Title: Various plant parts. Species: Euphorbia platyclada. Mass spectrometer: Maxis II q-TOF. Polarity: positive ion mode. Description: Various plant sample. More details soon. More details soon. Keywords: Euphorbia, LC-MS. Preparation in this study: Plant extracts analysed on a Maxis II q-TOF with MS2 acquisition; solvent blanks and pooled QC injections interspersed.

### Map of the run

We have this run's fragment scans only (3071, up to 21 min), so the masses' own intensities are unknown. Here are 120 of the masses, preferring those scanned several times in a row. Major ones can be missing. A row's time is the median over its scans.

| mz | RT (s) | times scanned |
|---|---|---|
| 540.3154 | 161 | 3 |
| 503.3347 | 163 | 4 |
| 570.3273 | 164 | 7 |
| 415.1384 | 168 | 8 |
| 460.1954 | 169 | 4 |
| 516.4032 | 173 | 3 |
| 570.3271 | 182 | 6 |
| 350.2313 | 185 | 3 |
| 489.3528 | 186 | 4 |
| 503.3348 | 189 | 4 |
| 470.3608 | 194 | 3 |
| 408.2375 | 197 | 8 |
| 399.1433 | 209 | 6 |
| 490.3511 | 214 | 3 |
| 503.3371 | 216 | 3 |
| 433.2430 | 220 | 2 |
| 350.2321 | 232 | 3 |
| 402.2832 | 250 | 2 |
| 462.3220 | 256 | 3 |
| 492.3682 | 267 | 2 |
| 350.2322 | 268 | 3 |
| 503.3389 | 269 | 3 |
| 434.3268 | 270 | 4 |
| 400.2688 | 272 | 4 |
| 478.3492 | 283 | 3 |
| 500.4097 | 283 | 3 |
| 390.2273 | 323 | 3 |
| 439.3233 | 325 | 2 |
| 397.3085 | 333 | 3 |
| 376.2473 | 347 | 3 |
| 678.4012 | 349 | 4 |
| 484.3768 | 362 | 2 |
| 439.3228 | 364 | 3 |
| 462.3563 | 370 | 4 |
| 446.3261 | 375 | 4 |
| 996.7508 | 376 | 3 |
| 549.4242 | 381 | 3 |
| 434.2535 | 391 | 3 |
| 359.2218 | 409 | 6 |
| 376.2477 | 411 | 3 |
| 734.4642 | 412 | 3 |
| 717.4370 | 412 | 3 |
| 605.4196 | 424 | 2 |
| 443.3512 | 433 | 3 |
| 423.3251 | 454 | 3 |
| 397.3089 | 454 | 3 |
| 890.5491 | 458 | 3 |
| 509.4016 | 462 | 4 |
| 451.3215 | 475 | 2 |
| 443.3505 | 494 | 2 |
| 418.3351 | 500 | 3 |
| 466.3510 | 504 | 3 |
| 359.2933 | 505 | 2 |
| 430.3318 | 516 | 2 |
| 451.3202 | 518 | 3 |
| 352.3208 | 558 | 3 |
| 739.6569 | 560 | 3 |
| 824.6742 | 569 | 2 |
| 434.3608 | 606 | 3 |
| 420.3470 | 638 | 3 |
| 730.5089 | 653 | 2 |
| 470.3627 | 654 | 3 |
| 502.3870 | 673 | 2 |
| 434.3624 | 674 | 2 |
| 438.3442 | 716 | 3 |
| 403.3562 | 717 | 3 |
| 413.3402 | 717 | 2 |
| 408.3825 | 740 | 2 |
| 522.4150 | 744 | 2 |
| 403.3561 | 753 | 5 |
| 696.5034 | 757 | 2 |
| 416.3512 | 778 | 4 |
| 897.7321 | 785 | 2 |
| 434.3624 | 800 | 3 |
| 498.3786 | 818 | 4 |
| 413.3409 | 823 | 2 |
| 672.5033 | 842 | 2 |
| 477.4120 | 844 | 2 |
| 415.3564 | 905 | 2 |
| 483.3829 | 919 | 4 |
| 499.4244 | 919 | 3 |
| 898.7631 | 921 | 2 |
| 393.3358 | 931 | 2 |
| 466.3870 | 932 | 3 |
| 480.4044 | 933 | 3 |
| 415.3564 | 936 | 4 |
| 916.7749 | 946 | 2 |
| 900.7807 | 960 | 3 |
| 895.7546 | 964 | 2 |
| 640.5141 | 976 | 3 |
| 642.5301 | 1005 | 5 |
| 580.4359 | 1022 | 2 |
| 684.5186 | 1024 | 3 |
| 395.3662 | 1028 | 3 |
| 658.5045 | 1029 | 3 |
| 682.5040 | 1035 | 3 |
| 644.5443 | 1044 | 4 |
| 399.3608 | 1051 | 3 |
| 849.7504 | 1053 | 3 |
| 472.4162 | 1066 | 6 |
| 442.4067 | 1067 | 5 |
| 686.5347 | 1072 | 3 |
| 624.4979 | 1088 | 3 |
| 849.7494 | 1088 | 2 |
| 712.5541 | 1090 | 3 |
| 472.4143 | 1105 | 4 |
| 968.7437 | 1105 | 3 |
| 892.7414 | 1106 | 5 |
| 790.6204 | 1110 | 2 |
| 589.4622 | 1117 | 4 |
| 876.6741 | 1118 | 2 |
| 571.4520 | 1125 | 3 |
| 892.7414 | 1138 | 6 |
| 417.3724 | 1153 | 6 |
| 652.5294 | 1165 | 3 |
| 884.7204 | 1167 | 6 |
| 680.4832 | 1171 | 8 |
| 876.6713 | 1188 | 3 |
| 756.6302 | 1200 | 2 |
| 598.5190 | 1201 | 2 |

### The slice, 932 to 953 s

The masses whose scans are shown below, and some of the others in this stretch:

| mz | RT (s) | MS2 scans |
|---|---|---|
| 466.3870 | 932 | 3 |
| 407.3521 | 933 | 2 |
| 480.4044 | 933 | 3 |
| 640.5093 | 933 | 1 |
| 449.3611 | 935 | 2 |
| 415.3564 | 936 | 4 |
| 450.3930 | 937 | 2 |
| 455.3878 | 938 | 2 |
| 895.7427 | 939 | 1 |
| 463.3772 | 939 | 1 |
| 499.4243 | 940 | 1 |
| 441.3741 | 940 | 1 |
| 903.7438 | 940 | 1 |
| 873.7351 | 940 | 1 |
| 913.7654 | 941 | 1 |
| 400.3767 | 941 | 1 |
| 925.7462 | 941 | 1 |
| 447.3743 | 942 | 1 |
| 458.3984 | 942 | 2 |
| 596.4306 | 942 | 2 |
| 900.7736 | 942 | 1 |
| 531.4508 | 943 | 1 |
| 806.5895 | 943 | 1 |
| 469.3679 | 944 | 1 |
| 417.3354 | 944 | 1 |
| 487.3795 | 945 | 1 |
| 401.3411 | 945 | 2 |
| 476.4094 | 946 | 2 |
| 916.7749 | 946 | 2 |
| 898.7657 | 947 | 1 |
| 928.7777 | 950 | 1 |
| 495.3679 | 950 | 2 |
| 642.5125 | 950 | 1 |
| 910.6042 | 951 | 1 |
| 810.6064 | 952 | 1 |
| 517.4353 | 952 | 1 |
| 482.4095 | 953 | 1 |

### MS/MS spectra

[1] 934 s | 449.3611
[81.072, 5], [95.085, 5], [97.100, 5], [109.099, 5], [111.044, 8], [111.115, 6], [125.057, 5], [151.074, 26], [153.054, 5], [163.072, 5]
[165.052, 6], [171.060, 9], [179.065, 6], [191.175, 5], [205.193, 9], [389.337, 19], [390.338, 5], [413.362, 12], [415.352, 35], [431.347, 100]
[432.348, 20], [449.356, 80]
Neutral losses: H2O to 431.347, C2H4O2 to 389.337. Fragments with one fitting formula: 111.115 C8H15+. Formula candidates: C26H50NaO4+ 0.15. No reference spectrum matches.

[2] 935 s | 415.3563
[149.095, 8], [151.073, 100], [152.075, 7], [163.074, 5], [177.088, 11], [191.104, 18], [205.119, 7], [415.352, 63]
Ion formula C28H47O2+; adduct and structure open. A better scan would help confirm this.
Candidates for C28H46O2 [M+H]+, with the chance of each:
  CC(C)=CCCC(C)CCCC(C)CCCC1(C)CCc2cc(O)c(C)c(C)c2O1 0.12
  CC(C)=CCCC(C)CCCC(C)CCCC1(C)CCc2c(C)c(O)cc(C)c2O1 0.06
  none of these 0.82
Assigned peaks:
  m/z 149.095 C10H13O+
  m/z 151.073 C9H11O2+
  m/z 163.074 C10H11O2+
  m/z 191.104 C12H15O2+
  m/z 415.352 C28H47O2+ precursor

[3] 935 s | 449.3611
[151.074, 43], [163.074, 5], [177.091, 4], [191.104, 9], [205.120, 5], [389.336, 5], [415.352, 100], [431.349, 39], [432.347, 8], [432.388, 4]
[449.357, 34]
Best ion formula, uncertain: C28H49O4+. A better scan would help confirm this.

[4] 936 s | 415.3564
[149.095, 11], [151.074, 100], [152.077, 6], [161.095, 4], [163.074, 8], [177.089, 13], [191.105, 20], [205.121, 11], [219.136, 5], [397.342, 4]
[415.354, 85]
Best ion formula, uncertain: C28H47O2+. Class: Prenol lipids.
Candidates for C28H46O2 [M+H]+, with the chance of each:
  CC(C)=CCCC(C)CCCC(C)CCCC1(C)CCc2cc(O)c(C)c(C)c2O1 0.28
  CC(C)=CCCC(C)CCCC(C)CCCC1(C)CCc2c(C)c(O)cc(C)c2O1 0.13
  none of these 0.59
Assigned peaks:
  m/z 149.095 C10H13O+
  m/z 151.074 C9H11O2+
  m/z 161.095 C11H13O+
  m/z 163.074 C10H11O2+
  m/z 177.089 C11H13O2+
  m/z 191.105 C12H15O2+
  m/z 205.121 C13H17O2+
  m/z 219.136 C14H19O2+ (loss of C14H28)
  m/z 397.342 C28H45O+ (loss of H2O)
  m/z 415.354 C28H47O2+ precursor

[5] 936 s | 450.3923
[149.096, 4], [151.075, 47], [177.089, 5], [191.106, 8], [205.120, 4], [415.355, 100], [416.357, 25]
Likely formula C28H48O3 ([M+NH4]+, ion C28H52NO3+). Class: Prenol lipids.
Assigned peaks:
  m/z 149.096 C10H13O+
  m/z 151.075 C9H11O2+
  m/z 177.089 C11H13O2+
  m/z 191.106 C12H15O2+
  m/z 205.120 C13H17O2+
  m/z 415.355 C28H47O2+ (loss of H2O + NH3)

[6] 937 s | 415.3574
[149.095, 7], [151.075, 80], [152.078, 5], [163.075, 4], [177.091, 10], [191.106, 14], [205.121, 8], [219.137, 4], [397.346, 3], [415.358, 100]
Appears at about the same time as scan 5, and the two masses fit one molecule, C28H48O3, as [M+NH4]+ there and [M+H-H2O]+ here. That would make the ion C28H47O2+.
Candidates for C28H46O2 [M+H]+, with the chance of each:
  CC(C)=CCCC(C)CCCC(C)CCCC1(C)CCc2cc(O)c(C)c(C)c2O1 0.28
  CC(C)=CCCC(C)CCCC(C)CCCC1(C)CCc2c(C)c(O)cc(C)c2O1 0.13
  none of these 0.59
Assigned peaks:
  m/z 149.095 C10H13O+
  m/z 151.075 C9H11O2+
  m/z 163.075 C10H11O2+
  m/z 177.091 C11H13O2+
  m/z 191.106 C12H15O2+
  m/z 205.121 C13H17O2+
  m/z 219.137 C14H19O2+ (loss of C14H28)
  m/z 397.346 C28H45O+ (loss of H2O)
  m/z 415.358 C28H47O2+ precursor

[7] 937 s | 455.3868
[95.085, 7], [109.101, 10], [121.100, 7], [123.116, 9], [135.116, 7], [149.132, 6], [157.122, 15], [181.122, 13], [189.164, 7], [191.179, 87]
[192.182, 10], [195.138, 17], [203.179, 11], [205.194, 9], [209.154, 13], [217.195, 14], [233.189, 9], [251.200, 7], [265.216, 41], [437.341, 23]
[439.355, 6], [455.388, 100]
Ion formula C31H51O2+; adduct and structure open.
Assigned peaks:
  m/z 95.085 C7H11+
  m/z 109.101 C8H13+
  m/z 123.116 C9H15+
  m/z 135.116 C10H15+
  m/z 157.122 C9H17O2+
  m/z 181.122 C11H17O2+
  m/z 195.138 C12H19O2+
  m/z 209.154 C13H21O2+
  m/z 233.189 C16H25O+
  m/z 251.200 C16H27O2+
  m/z 265.216 C17H29O2+ (loss of C14H22)
  m/z 439.355 C30H47O2+ (loss of CH4)
  m/z 455.388 C31H51O2+ precursor

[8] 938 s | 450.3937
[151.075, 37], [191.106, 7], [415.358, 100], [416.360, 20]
Likely formula C28H48O3 ([M+NH4]+, ion C28H52NO3+). Class: Prenol lipids.
Assigned peaks:
  m/z 151.075 C9H11O2+
  m/z 191.106 C12H15O2+
  m/z 415.358 C28H47O2+ (loss of H2O + NH3)

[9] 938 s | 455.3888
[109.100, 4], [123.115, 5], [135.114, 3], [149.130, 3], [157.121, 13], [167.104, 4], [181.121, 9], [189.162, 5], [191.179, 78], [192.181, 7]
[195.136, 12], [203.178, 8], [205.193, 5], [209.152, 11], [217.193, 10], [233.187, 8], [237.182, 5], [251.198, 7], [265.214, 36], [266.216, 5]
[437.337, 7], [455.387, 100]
Ion formula C31H51O2+; adduct and structure open.
Assigned peaks:
  m/z 109.100 C8H13+
  m/z 123.115 C9H15+
  m/z 157.121 C9H17O2+
  m/z 167.104 C10H15O2+
  m/z 181.121 C11H17O2+
  m/z 195.136 C12H19O2+
  m/z 209.152 C13H21O2+
  m/z 233.187 C16H25O+
  m/z 237.182 C15H25O2+
  m/z 251.198 C16H27O2+
  m/z 265.214 C17H29O2+ (loss of C14H22)
  m/z 455.387 C31H51O2+ precursor

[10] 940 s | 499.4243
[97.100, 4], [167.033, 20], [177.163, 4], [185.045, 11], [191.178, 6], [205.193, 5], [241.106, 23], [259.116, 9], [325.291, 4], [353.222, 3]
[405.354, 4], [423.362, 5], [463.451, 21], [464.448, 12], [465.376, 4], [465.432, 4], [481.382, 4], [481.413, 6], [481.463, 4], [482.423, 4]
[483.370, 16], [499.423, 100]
Ion formula C32H55N2O2+; adduct and structure open. This ion alone may not settle the call. Much of the strong signal is not assigned to this ion.

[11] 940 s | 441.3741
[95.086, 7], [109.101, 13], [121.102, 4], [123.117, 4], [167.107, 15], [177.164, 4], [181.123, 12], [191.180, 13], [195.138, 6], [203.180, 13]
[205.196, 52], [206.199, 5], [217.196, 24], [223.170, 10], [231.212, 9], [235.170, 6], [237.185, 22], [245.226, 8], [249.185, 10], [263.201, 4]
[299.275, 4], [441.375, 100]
Ion formula C30H49O2+; adduct and structure open.
Assigned peaks:
  m/z 95.086 C7H11+
  m/z 109.101 C8H13+
  m/z 123.117 C9H15+
  m/z 167.107 C10H15O2+
  m/z 181.123 C11H17O2+
  m/z 195.138 C12H19O2+
  m/z 223.170 C14H23O2+
  m/z 231.212 C17H27+
  m/z 235.170 C15H23O2+
  m/z 237.185 C15H25O2+
  m/z 245.226 C18H29+ (loss of C12H20O2)
  m/z 249.185 C16H25O2+ (loss of C14H24)
  m/z 263.201 C17H27O2+ (loss of C13H22)
  m/z 299.275 C22H35+ (loss of C8H14O2)
  m/z 441.375 C30H49O2+ precursor

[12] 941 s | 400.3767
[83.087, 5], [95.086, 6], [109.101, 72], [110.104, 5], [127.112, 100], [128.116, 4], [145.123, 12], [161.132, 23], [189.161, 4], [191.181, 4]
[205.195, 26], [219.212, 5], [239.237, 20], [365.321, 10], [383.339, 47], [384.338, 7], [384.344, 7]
Best ion formula, uncertain: C24H50NO3+.
Assigned peaks:
  m/z 83.087 C6H11+
  m/z 95.086 C7H11+
  m/z 109.101 C8H13+
  m/z 127.112 C8H15O+
  m/z 145.123 C8H17O2+
  m/z 219.212 C16H27+
  m/z 239.237 C16H31O+ (loss of C8H19NO2)

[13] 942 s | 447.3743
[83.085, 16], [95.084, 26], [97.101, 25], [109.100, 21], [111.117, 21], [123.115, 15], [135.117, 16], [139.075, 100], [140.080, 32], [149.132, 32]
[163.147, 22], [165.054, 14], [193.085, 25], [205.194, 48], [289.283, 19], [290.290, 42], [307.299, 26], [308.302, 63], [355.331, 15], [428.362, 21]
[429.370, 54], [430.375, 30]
Fragments with one fitting formula: 135.117 C10H15+, 111.117 C8H15+, 97.101 C7H13+, 83.085 C6H11+. Formula: undetermined. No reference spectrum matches.

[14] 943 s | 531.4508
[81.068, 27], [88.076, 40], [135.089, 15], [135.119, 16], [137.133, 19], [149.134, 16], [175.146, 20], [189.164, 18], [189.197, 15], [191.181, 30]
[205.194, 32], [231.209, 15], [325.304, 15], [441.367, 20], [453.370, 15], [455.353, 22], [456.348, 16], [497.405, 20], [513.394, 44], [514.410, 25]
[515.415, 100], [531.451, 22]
Fragments with one fitting formula: 88.076 C4H10NO+. Formula: undetermined. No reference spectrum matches.

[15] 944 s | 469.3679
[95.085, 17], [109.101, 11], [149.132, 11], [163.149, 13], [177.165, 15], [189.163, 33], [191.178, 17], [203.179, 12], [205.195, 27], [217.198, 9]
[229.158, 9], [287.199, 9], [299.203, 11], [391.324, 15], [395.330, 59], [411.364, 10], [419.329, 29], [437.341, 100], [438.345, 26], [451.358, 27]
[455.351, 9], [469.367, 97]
Best ion formula, uncertain: C31H49O3+.
Assigned peaks:
  m/z 95.085 C7H11+
  m/z 109.101 C8H13+
  m/z 163.149 C12H19+
  m/z 229.158 C16H21O+
  m/z 287.199 C19H27O2+ (loss of C12H22O)
  m/z 299.203 C20H27O2+ (loss of C11H22O)
  m/z 391.324 C25H43O3+ (loss of C6H6)
  m/z 395.330 C28H43O+ (loss of C3H6O2)
  m/z 411.364 C29H47O+ (loss of C2H2O2)
  m/z 419.329 C30H43O+
  m/z 437.341 C30H45O2+ (loss of CH4O)
  m/z 451.358 C31H47O2+ (loss of H2O)
  m/z 455.351 C30H47O3+ (loss of CH2)
  m/z 469.367 C31H49O3+ precursor

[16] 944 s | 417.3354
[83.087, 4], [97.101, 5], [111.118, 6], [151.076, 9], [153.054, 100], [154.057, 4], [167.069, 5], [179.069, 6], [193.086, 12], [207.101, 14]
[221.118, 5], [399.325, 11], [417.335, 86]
Likely formula C27H44O3 ([M+H]+, ion C27H45O3+). A better scan would help confirm this.
Candidates for C27H44O3 [M+H]+, with the chance of each:
  Octadecyl cis-p-coumarate, CCCCCCCCCCCCCCCCCCOC(=O)C=Cc1ccc(O)cc1 0.33
  3-(4-octadecoxyphenyl)prop-2-enoic acid, CCCCCCCCCCCCCCCCCCOc1ccc(C=CC(=O)O)cc1 0.12
  none of these 0.55
Assigned peaks:
  m/z 97.101 C7H13+
  m/z 111.118 C8H15+
  m/z 151.076 C9H11O2+
  m/z 153.054 C8H9O3+
  m/z 167.069 C9H11O3+
  m/z 179.069 C10H11O3+
  m/z 193.086 C11H13O3+
  m/z 207.101 C12H15O3+
  m/z 221.118 C13H17O3+ (loss of C14H28)
  m/z 399.325 C27H43O2+ (loss of H2O)
  m/z 417.335 C27H45O3+ precursor

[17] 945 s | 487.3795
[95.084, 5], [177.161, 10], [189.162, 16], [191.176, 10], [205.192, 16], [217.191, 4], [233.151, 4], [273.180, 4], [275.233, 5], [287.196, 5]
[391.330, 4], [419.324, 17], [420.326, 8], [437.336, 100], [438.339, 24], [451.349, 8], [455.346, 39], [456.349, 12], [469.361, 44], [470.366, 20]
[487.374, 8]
Best ion formula, uncertain: C31H51O4+.
Assigned peaks:
  m/z 95.084 C7H11+
  m/z 233.151 C15H21O2+
  m/z 437.336 C30H45O2+
  m/z 455.346 C30H47O3+ (loss of CH4O)
  m/z 469.361 C31H49O3+ (loss of H2O)
  m/z 487.374 C31H51O4+ precursor

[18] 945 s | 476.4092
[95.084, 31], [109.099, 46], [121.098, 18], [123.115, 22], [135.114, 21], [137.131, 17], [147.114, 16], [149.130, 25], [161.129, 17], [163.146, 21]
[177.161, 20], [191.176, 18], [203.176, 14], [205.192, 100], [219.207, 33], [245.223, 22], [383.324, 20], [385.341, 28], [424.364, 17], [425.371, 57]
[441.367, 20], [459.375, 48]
Ion formula C30H54NO3+; adduct and structure open. This ion alone may not settle the call. Much of the strong signal is not assigned to this ion.

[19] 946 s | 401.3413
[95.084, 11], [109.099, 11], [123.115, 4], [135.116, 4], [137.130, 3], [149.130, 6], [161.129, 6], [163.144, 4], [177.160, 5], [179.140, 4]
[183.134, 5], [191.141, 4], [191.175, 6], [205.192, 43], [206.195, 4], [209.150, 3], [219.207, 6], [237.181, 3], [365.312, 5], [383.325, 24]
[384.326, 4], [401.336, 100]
Ion formula C27H45O2+; adduct and structure open.

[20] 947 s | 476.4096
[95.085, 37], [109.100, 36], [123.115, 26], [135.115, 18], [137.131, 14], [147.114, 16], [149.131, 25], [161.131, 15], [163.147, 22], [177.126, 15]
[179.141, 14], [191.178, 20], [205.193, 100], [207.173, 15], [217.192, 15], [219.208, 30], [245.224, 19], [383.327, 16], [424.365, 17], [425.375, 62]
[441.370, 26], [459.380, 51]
Ion formula C30H54NO3+; adduct and structure open.
Assigned peaks:
  m/z 95.085 C7H11+
  m/z 109.100 C8H13+
  m/z 123.115 C9H15+
  m/z 135.115 C10H15+
  m/z 163.147 C12H19+
  m/z 177.126 C12H17O+
  m/z 179.141 C12H19O+
  m/z 207.173 C14H23O+
  m/z 219.208 C16H27+
  m/z 245.224 C18H29+
  m/z 383.327 C27H43O+
  m/z 441.370 C30H49O2+ (loss of H2O + NH3)
  m/z 459.380 C30H51O3+ (loss of NH3)

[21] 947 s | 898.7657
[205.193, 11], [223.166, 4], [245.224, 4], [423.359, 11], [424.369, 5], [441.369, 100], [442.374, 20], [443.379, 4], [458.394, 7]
Best ion formula, uncertain: C60H100NO4+. This ion alone may not settle the call.
Assigned peaks:
  m/z 223.166 C14H23O2+
  m/z 245.224 C18H29+
  m/z 423.359 C30H47O+
  m/z 441.369 C30H49O2+
  m/z 458.394 C30H52NO2+

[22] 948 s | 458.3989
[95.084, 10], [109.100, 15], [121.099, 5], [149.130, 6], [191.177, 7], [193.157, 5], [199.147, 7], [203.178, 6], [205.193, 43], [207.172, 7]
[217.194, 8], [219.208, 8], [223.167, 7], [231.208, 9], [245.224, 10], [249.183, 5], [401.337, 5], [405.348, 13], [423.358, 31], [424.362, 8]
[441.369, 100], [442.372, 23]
Ion formula C30H52NO2+; adduct and structure open.
Assigned peaks:
  m/z 95.084 C7H11+
  m/z 109.100 C8H13+
  m/z 193.157 C13H21O+
  m/z 199.147 C15H19+
  m/z 207.172 C14H23O+
  m/z 219.208 C16H27+
  m/z 223.167 C14H23O2+
  m/z 231.208 C17H27+
  m/z 245.224 C18H29+
  m/z 249.183 C16H25O2+
  m/z 401.337 C27H45O2+ (loss of C3H7N)
  m/z 405.348 C30H45+ (loss of 2 H2O + NH3)
  m/z 423.358 C30H47O+ (loss of H2O + NH3)
  m/z 441.369 C30H49O2+ (loss of NH3)

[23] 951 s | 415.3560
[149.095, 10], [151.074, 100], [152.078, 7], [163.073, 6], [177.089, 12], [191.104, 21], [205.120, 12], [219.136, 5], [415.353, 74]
This mass peaks at the same time as that of scan 5, and the two masses fit one molecule, C28H48O3, as [M+NH4]+ there and [M+H-H2O]+ here. That would make the ion C28H47O2+.
Candidates for C28H46O2 [M+H]+, with the chance of each:
  CC(C)=CCCC(C)CCCC(C)CCCC1(C)CCc2cc(O)c(C)c(C)c2O1 0.28
  CC(C)=CCCC(C)CCCC(C)CCCC1(C)CCc2c(C)c(O)cc(C)c2O1 0.13
  none of these 0.59
Assigned peaks:
  m/z 149.095 C10H13O+
  m/z 151.074 C9H11O2+
  m/z 177.089 C11H13O2+
  m/z 191.104 C12H15O2+
  m/z 205.120 C13H17O2+
  m/z 219.136 C14H19O2+ (loss of C14H28)
  m/z 415.353 C28H47O2+ precursor

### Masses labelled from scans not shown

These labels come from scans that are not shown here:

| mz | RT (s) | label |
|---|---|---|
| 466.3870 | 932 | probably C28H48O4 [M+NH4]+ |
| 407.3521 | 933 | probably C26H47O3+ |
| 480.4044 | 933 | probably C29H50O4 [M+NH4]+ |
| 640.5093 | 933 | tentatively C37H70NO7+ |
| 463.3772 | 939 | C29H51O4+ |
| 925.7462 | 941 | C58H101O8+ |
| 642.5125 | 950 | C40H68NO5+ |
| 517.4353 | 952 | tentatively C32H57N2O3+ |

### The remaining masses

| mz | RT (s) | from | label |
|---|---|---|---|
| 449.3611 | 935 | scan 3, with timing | probably [M+H]+ of the molecule that gives 466.3870 (C28H48O4) |
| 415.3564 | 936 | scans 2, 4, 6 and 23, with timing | probably [M+H-H2O]+ of the molecule that gives 450.3930 (C28H48O3) |
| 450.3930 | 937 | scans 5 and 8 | probably C28H48O3 [M+NH4]+ |
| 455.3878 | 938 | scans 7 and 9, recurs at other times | C31H51O2+ (perhaps background, or a peak's tail) |
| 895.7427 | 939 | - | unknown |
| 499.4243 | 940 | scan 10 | probably C32H55N2O2+ (the spectrum may be mixed) |
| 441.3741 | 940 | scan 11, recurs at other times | C30H49O2+ (perhaps background, or a peak's tail) |
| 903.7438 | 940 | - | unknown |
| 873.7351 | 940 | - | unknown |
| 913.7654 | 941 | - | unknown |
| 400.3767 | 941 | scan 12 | tentatively C24H50NO3+ |
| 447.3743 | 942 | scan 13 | unknown |
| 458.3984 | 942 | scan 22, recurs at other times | C30H52NO2+ (perhaps background, or a peak's tail) |
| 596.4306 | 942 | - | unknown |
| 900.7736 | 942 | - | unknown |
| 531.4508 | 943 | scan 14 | unknown |
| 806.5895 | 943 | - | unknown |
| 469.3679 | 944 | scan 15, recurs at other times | tentatively C31H49O3+ (perhaps background, or a peak's tail) |
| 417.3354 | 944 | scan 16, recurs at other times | probably C27H44O3 [M+H]+ (perhaps background, or a peak's tail) |
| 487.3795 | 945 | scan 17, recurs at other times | tentatively C31H51O4+ (perhaps background, or a peak's tail) |
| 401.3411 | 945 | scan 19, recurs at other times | probably C27H45O2+ (perhaps background, or a peak's tail) |
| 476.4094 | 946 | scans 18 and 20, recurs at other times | probably C30H54NO3+ (the spectrum may be mixed) (perhaps background, or a peak's tail) |
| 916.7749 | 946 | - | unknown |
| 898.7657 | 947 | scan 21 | tentatively C60H100NO4+ |
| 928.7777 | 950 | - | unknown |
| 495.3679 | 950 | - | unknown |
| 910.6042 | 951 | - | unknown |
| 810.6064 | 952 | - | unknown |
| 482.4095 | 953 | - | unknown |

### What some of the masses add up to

- At 932 s, 2 masses probably come from one molecule, C28H48O4: 466.3870 [M+NH4]+ and 449.3611 [M+H]+.
- At 937 s, 2 masses probably come from one molecule, C28H48O3: 450.3930 [M+NH4]+ and 415.3564 [M+H-H2O]+.